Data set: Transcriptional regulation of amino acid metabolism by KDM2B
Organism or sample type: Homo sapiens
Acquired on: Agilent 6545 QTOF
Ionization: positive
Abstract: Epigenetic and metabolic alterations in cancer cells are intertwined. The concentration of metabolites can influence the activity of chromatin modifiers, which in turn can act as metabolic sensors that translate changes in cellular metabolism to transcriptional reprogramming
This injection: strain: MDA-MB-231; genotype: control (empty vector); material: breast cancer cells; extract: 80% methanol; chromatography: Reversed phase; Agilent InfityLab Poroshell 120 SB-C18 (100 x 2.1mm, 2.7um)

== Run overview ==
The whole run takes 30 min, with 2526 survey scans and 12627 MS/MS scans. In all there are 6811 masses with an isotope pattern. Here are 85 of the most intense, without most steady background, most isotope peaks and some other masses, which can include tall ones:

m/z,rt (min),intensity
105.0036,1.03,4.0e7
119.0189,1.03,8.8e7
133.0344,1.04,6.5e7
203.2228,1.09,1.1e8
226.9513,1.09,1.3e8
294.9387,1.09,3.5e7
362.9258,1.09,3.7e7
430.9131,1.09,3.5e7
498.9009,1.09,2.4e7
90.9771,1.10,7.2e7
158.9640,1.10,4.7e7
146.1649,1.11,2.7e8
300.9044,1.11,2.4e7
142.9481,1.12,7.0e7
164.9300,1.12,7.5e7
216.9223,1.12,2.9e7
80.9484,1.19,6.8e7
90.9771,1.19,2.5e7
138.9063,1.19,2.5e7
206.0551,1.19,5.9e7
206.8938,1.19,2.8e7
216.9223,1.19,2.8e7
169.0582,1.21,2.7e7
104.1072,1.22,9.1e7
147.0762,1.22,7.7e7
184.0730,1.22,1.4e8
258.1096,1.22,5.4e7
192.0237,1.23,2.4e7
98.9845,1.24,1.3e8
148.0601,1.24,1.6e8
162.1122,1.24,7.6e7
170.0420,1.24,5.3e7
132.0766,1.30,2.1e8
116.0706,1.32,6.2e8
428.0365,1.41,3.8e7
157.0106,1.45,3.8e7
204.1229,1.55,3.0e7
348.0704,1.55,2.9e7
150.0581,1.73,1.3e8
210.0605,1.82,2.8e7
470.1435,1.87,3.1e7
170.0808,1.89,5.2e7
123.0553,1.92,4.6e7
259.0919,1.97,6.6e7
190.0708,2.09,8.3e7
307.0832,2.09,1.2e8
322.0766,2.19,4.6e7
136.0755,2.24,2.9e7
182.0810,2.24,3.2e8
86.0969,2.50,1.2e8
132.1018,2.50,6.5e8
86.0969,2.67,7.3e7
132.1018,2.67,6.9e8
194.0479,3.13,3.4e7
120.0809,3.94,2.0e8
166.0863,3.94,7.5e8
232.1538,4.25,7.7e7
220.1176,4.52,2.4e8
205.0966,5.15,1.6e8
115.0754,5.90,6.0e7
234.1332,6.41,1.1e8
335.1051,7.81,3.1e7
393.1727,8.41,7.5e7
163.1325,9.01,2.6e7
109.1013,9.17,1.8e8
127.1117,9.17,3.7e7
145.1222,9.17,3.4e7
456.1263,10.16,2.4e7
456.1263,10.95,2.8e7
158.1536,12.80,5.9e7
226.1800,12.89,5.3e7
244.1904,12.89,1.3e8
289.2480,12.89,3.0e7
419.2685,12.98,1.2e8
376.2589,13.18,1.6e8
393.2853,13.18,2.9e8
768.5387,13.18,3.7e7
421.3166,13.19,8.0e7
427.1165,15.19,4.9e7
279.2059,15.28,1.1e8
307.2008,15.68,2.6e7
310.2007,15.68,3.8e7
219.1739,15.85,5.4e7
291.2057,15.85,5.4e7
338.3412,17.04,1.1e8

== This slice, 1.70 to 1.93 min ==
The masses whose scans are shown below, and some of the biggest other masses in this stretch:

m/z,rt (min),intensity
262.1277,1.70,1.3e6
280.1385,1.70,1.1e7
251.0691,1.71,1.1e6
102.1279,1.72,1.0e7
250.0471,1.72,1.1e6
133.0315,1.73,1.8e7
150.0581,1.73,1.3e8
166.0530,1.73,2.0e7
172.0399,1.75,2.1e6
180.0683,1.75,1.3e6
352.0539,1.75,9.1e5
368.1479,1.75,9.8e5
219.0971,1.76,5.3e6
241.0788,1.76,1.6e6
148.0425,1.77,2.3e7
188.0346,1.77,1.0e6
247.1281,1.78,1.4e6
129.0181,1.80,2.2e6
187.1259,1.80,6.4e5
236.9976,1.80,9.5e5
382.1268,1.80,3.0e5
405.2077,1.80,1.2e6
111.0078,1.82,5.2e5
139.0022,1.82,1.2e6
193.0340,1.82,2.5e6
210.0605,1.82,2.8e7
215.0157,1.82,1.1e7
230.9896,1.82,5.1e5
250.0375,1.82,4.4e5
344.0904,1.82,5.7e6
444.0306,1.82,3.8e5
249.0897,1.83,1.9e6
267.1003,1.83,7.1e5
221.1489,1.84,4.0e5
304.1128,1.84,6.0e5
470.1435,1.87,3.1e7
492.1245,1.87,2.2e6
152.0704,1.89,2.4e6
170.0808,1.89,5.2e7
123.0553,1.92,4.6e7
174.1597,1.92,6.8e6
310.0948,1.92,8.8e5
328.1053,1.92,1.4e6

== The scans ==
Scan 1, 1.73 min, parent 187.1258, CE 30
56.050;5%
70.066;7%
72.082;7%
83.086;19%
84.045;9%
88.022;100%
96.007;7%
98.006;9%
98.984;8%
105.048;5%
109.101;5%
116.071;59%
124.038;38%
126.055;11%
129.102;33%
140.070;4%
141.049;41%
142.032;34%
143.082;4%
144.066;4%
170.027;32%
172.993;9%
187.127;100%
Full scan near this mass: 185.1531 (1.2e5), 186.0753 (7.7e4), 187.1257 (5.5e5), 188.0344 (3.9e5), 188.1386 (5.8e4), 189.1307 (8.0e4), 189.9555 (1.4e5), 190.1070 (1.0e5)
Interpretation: Ion formula probably C9H19N2S+. A better scan would help confirm this. Much of the strong signal is not assigned to this ion.

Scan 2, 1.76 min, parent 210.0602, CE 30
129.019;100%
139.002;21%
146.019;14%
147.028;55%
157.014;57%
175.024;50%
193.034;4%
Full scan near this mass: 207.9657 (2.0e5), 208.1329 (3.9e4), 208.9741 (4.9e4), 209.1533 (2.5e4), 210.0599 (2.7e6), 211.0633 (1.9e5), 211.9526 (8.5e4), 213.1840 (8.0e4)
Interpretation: Level 2: Citric acid | C6H8O7 | [M+NH4]+ | O=C(O)CC(O)(CC(=O)O)C(=O)O.
Annotated peaks:
  129.019 = C5H5O4+
  157.014 = C6H5O5+
  175.024 = C6H7O6+
  193.034 = C6H9O7+

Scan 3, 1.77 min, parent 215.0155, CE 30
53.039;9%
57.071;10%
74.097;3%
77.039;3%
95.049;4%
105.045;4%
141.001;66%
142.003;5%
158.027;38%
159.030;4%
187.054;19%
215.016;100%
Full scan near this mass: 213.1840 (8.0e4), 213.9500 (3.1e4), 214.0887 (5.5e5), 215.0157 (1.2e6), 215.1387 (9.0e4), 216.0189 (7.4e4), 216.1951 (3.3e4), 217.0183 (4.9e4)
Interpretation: Appears at about the same time as scan 2, and together they fit one molecule, C6H8O7, as [M+NH4]+ there and [M+Na]+ here. That would make the ion C6H8NaO7+.

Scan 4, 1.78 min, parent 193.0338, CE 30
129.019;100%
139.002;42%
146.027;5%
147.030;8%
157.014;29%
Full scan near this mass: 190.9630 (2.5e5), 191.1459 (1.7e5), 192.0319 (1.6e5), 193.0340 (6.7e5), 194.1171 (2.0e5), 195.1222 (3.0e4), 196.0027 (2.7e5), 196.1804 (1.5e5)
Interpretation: Appears at about the same time as scan 2, and together they fit one molecule, C6H8O7, as [M+NH4]+ there and [M+H]+ here. Level 2: Citric acid | C6H8O7 | [M+H]+ | O=C(O)CC(O)(CC(=O)O)C(=O)O.
Annotated peaks:
  129.019 = C5H5O4+
  147.030 = C5H7O5+
  157.014 = C6H5O5+

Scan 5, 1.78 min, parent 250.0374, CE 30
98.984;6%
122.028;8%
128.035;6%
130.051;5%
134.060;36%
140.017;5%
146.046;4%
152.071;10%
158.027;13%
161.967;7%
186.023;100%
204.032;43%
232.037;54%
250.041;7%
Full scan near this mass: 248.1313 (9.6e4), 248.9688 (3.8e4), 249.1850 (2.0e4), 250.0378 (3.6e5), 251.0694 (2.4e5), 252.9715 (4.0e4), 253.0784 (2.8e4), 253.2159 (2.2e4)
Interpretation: Ion C8H12NO6S+, likely [M+H]+ of C8H11NO6S; structure open. (p = 0.93). Class: Carboxylic acids and derivatives.
Annotated peaks:
  122.028 = C3H8NO2S+
  128.035 = C5H6NO3+
  130.051 = C5H8NO3+
  134.060 = C8H8NO+
  140.017 = C6H6NOS+
  146.046 = C5H8NO4+
  152.071 = C8H10NO2+
  158.027 = C6H8NO2S+
  186.023 = C7H8NO3S+
  250.041 = C8H12NO6S+ (precursor)
Possible structures for C8H11NO6S [M+H]+ (probability):
  0.09 O=C(O)CCC(=NC(CS)C(=O)O)C(=O)O (in silico)
  0.07 2-(2-carboxyethyl)-1,3-thiazolidine-2,4-dicarboxylic acid, O=C(O)CCC1(C(=O)O)NC(C(=O)O)CS1
  0.03 O=C(CCC(=O)C(=O)O)NC(CS)C(=O)O (in silico)
  0.81 not listed

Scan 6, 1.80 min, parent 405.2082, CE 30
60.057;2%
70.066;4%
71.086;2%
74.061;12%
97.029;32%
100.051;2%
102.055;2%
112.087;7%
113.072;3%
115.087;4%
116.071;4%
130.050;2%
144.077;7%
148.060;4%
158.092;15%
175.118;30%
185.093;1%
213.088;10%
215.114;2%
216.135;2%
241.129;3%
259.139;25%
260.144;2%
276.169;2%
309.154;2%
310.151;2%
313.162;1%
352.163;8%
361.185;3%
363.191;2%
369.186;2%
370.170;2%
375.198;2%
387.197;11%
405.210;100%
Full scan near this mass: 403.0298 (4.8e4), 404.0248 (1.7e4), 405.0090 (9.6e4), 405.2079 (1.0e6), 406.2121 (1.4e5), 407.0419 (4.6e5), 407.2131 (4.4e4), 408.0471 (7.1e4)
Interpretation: Tentatively Glu-Thr-Arg, CC(O)C(NC(=O)C(N)CCC(=O)O)C(=O)NC(CCCN=C(N)N)C(=O)O or a related isomer (C15H28N6O7, [M+H]+). (p = 0.51).
Annotated peaks:
  70.066 = C4H8N+
  71.086 = C5H11+
  74.061 = C3H8NO+
  97.029 = C5H5O2+
  100.051 = C3H6N3O+
  102.055 = C4H8NO2+
  112.087 = C5H10N3+
  113.072 = C5H9N2O+
  115.087 = C5H11N2O+
  116.071 = C5H10NO2+
  130.050 = C5H8NO3+
  144.077 = C5H10N3O2+
  158.092 = C6H12N3O2+
  185.093 = C8H13N2O3+
  213.088 = C9H13N2O4+
  215.114 = C8H15N4O3+
  216.135 = C9H18N3O3+
  241.129 = C9H21O7+
  309.154 = C9H21N6O6+
  310.151 = C13H20N5O4+
  313.162 = C12H21N6O4+
  352.163 = C15H22N5O5+
  361.185 = C13H25N6O6+
  405.210 = C15H29N6O7+ (precursor)
Possible structures for C15H28N6O7 [M+H]+ (probability):
  0.11 Glu-Thr-Arg, CC(O)C(NC(=O)C(N)CCC(=O)O)C(=O)NC(CCCN=C(N)N)C(=O)O
  0.89 not listed

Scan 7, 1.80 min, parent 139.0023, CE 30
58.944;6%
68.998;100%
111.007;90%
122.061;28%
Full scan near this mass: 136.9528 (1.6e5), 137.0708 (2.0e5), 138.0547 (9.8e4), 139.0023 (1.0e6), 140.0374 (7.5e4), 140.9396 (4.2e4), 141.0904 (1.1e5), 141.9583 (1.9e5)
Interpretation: Comes out with scan 2, whose fragments include this mass, so it may be a piece formed before the scan. From this scan alone: Composition C6H3O4+; not identified further. May be an in-source fragment. (p = 0.99).
Annotated peaks:
  68.998 = C3HO2+
  111.007 = C5H3O3+

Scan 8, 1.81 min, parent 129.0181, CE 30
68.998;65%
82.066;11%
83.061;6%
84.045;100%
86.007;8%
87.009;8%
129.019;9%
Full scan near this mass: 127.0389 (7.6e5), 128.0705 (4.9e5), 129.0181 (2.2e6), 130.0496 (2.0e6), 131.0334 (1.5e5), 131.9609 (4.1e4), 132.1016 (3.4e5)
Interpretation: Ion formula probably C5H5O4+. This spectrum alone may not be enough to confirm it. Much of the strong signal is not assigned to this ion.

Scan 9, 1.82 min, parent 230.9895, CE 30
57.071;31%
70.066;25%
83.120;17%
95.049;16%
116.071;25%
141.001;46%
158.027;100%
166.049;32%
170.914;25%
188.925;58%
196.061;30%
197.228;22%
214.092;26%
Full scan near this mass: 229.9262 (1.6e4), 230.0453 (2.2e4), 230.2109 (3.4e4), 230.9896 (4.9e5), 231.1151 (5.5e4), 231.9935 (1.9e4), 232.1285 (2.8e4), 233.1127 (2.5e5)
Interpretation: Appears at about the same time as scan 2, and together they fit one molecule, C6H8O7, as [M+NH4]+ there and [M+K]+ here. Without that clue: Unknown.

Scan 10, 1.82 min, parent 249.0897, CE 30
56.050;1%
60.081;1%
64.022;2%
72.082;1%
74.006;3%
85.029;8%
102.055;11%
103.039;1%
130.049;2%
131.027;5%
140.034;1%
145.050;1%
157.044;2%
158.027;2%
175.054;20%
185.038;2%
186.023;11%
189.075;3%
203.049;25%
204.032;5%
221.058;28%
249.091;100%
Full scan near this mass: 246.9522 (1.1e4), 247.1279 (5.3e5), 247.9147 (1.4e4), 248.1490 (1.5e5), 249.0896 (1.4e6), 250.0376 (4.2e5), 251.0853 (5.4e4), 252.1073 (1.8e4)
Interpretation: Ion formula probably C9H17N2O4S+. Another ion of the same compound would help confirm this. (p = 0.78).
Annotated peaks:
  56.050 = C3H6N+
  60.081 = C3H10N+
  64.022 = CH6NS+
  72.082 = C4H10N+
  74.006 = C2H4NS+
  85.029 = C4H5O2+
  102.055 = C4H8NO2+
  103.039 = C4H7O3+
  130.049 = C5H8NO3+
  131.027 = C4H7N2OS+
  140.034 = C6H6NO3+
  145.050 = C6H9O4+
  157.044 = C6H9N2OS+
  158.027 = C6H8NO2S+
  175.054 = C6H11N2O2S+
  185.038 = C7H9N2O2S+
  186.023 = C7H8NO3S+
  203.049 = C7H11N2O3S+
  249.091 = C9H17N2O4S+ (precursor)

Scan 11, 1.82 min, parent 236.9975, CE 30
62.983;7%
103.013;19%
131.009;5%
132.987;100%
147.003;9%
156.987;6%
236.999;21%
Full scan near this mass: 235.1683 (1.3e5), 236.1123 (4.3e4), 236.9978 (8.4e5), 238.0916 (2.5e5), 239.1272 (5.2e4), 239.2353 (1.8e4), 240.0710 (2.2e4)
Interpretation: Elutes with scan 2, and together they fit one molecule, C6H8O7, as [M+NH4]+ there and [M+2Na-H]+ here. Without that clue: Not annotated.

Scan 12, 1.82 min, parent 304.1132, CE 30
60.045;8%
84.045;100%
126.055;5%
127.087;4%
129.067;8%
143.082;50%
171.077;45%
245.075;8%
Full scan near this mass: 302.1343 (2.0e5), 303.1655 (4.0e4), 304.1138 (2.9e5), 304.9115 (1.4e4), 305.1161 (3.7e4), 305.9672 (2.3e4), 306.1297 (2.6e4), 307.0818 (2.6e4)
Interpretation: Ion C11H18N3O7+, likely [M+H]+ of C11H17N3O7; structure open. (p = 0.99).
Annotated peaks:
  60.045 = C2H6NO+
  84.045 = C4H6NO+
  126.055 = C6H8NO2+
  127.087 = C6H11N2O+
  129.067 = C5H9N2O2+
  143.082 = C6H11N2O2+
  171.077 = C7H11N2O3+
Possible structures for C11H17N3O7 [M+H]+ (probability):
  0.16 CC(=O)NC(CCC(N)=O)C(=O)NC(CC(=O)O)C(=O)O (in silico)
  0.05 CC(=O)NC(=O)CCC(N)C(=O)NC(CC(=O)O)C(=O)O (in silico)
  0.79 not listed

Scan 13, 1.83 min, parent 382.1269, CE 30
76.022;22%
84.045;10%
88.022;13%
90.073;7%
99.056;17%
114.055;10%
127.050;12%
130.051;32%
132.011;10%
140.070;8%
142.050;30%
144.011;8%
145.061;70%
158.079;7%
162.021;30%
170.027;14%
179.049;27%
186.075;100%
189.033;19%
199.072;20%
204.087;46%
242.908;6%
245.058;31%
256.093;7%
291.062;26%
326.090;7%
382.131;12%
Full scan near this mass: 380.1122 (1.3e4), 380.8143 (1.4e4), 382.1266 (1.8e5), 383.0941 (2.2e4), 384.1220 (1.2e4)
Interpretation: Ion C13H24N3O8S+, likely [M+H]+ of C13H23N3O8S; structure open. (p = 0.98).
Annotated peaks:
  76.022 = C2H6NS+
  84.045 = C4H6NO+
  88.022 = C3H6NS+
  99.056 = C4H7N2O+
  114.055 = C5H8NO2+
  127.050 = C5H7N2O2+
  130.051 = C5H8NO3+
  132.011 = C4H6NO2S+
  140.070 = C7H10NO2+
  142.050 = C6H8NO3+
  144.011 = C5H6NO2S+
  145.061 = C5H9N2O3+
  170.027 = C7H8NO2S+
  179.049 = C5H11N2O3S+
  189.033 = C6H9N2O3S+
  199.072 = C8H11N2O4+
  204.087 = C8H14NO5+
  326.090 = C11H20NO8S+
  382.131 = C13H24N3O8S+ (precursor)
Possible structures for C13H23N3O8S [M+H]+ (probability):
  0.19 O=C(O)CNC(=O)C(CS)NC(=O)CCC(NCC(O)CO)C(=O)O (in silico)
  0.13 CC(NC(CCC(=O)NC(CS)C(=O)NCC(=O)O)C(=O)O)C(O)O
  0.68 not listed

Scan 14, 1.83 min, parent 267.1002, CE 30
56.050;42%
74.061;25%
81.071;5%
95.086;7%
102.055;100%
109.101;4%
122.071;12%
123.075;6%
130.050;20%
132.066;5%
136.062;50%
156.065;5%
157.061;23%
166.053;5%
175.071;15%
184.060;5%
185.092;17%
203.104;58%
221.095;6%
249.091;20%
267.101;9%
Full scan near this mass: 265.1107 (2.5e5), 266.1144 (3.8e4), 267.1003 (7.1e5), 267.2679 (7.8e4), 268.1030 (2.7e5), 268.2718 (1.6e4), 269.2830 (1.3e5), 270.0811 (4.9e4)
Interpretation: Neutral losses: H2O to 249.091. Small ions: 122.071 C6H8N3+, 102.055 C4H8NO2+, 95.086 C7H11+, 81.071 C6H9+, 74.061 C3H8NO+, 56.050 C3H6N+.

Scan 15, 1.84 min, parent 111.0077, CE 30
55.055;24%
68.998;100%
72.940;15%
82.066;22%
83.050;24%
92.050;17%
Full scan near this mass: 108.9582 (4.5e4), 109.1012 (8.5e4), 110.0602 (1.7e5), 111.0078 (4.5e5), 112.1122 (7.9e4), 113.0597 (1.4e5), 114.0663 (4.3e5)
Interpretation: Composition C5H3O3+; not identified further. May be an in-source fragment.

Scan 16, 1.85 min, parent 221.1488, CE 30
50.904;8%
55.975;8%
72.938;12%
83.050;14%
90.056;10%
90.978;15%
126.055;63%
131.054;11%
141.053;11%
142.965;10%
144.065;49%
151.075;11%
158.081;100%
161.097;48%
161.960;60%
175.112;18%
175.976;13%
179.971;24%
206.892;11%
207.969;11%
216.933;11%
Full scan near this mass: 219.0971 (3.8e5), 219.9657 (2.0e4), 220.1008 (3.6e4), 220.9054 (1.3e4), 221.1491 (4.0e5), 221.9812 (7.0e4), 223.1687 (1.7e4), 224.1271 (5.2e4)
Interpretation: Ion formula probably C9H21N2O4+. Another ion of the same compound would help confirm this.

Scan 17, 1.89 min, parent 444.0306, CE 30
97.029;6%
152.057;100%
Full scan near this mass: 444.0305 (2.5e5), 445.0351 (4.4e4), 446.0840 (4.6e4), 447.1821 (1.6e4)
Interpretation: Tentatively Guanosine diphosphate, Nc1nc(=O)c2ncn(C3OC(COP(=O)(O)OP(=O)(O)O)C(O)C3O)c2[nH]1 or a related isomer (C10H15N5O11P2, [M+H]+). (p = 0.67). Class: Purine nucleotides.
Annotated peaks:
  97.029 = C5H5O2+
  152.057 = C5H6N5O+
Possible structures for C10H15N5O11P2 [M+H]+ (probability):
  0.40 Guanosine diphosphate, Nc1nc(=O)c2ncn(C3OC(COP(=O)(O)OP(=O)(O)O)C(O)C3O)c2[nH]1
  0.04 N=C1c2ncn(C3OC(COP(=O)(O)OP(=O)(O)O)C(O)C3O)c2NC2ON12
  0.56 not listed

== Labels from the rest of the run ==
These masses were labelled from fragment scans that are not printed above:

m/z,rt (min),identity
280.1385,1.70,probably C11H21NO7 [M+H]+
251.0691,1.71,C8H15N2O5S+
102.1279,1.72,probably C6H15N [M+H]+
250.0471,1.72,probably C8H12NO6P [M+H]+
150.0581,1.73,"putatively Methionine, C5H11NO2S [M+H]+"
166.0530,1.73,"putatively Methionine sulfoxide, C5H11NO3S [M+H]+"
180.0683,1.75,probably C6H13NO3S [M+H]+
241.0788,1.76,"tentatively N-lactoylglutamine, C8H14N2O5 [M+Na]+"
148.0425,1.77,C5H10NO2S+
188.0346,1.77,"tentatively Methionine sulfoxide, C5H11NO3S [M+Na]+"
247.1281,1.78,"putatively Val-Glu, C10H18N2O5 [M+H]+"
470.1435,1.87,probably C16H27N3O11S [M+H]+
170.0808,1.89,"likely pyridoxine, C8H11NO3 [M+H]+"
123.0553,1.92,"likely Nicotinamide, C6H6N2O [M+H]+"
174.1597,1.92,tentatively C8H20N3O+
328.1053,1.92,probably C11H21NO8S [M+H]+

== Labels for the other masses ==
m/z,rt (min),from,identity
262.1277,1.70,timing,probably [M+H-H2O]+ of the molecule that gives 280.1385 (C11H21NO7)
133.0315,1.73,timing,probably [M+H-NH3]+ of the molecule that gives 150.0581 (putatively Methionine)
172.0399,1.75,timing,probably [M+Na]+ of the molecule that gives 150.0581 (putatively Methionine)
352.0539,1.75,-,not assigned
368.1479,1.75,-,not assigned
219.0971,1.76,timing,probably [M+H]+ of the molecule that gives 241.0788 (tentatively N-lactoylglutamine)
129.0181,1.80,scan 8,tentatively C5H5O4+ (the spectrum may be mixed)
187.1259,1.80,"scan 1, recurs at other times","tentatively C9H19N2S+ (the spectrum may be mixed) (perhaps background, or a peak's tail)"
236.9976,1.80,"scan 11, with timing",probably [M+2Na-H]+ of the molecule that gives 210.0605 (putatively Citric acid)
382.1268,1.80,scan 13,probably C13H23N3O8S [M+H]+
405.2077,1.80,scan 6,"tentatively Glu-Thr-Arg or an isomer, C15H28N6O7 [M+H]+"
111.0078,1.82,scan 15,probably C5H3O3+
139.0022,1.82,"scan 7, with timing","C6H3O4+, probably an in-source fragment of the molecule that gives 210.0605 (putatively Citric acid)"
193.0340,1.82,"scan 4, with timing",probably [M+H]+ of the molecule that gives 210.0605 (putatively Citric acid)
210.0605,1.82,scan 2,"putatively Citric acid, C6H8O7 [M+NH4]+"
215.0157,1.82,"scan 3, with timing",probably [M+Na]+ of the molecule that gives 210.0605 (putatively Citric acid)
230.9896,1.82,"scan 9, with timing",probably [M+K]+ of the molecule that gives 210.0605 (putatively Citric acid)
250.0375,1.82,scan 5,probably C8H11NO6S [M+H]+
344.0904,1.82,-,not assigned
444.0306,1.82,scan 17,"tentatively Guanosine diphosphate or an isomer, C10H15N5O11P2 [M+H]+"
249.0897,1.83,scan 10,tentatively C9H17N2O4S+
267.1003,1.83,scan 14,not assigned
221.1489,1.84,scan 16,tentatively C9H21N2O4+
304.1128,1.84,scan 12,probably C11H17N3O7 [M+H]+
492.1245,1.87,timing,probably [M+Na]+ of the molecule that gives 470.1435 (C16H27N3O11S)
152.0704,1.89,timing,probably [M+H-H2O]+ of the molecule that gives 170.0808 (likely pyridoxine)
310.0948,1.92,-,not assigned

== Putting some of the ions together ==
- At 1.70 min, 2 masses probably come from one molecule, C11H21NO7: 280.1385 [M+H]+ and 262.1277 [M+H-H2O]+.
- At 1.73 min, 3 masses probably come from one molecule, putatively Methionine (C5H11NO2S): 150.0581 [M+H]+, 172.0399 [M+Na]+ and 133.0315 [M+H-NH3]+.
- At 1.76 min, 2 masses probably come from one molecule, tentatively N-lactoylglutamine (C8H14N2O5): 241.0788 [M+Na]+ and 219.0971 [M+H]+.
- At 1.82 min, 6 masses probably come from one molecule, putatively Citric acid (C6H8O7): 210.0605 [M+NH4]+, 193.0340 [M+H]+, 215.0157 [M+Na]+, 230.9896 [M+K]+, 236.9976 [M+2Na-H]+ and 139.0022 fragment.
- At 1.87 min, 2 masses probably come from one molecule, C16H27N3O11S: 470.1435 [M+H]+ and 492.1245 [M+Na]+.
- At 1.89 min, 2 masses probably come from one molecule, likely pyridoxine (C8H11NO3): 170.0808 [M+H]+ and 152.0704 [M+H-H2O]+.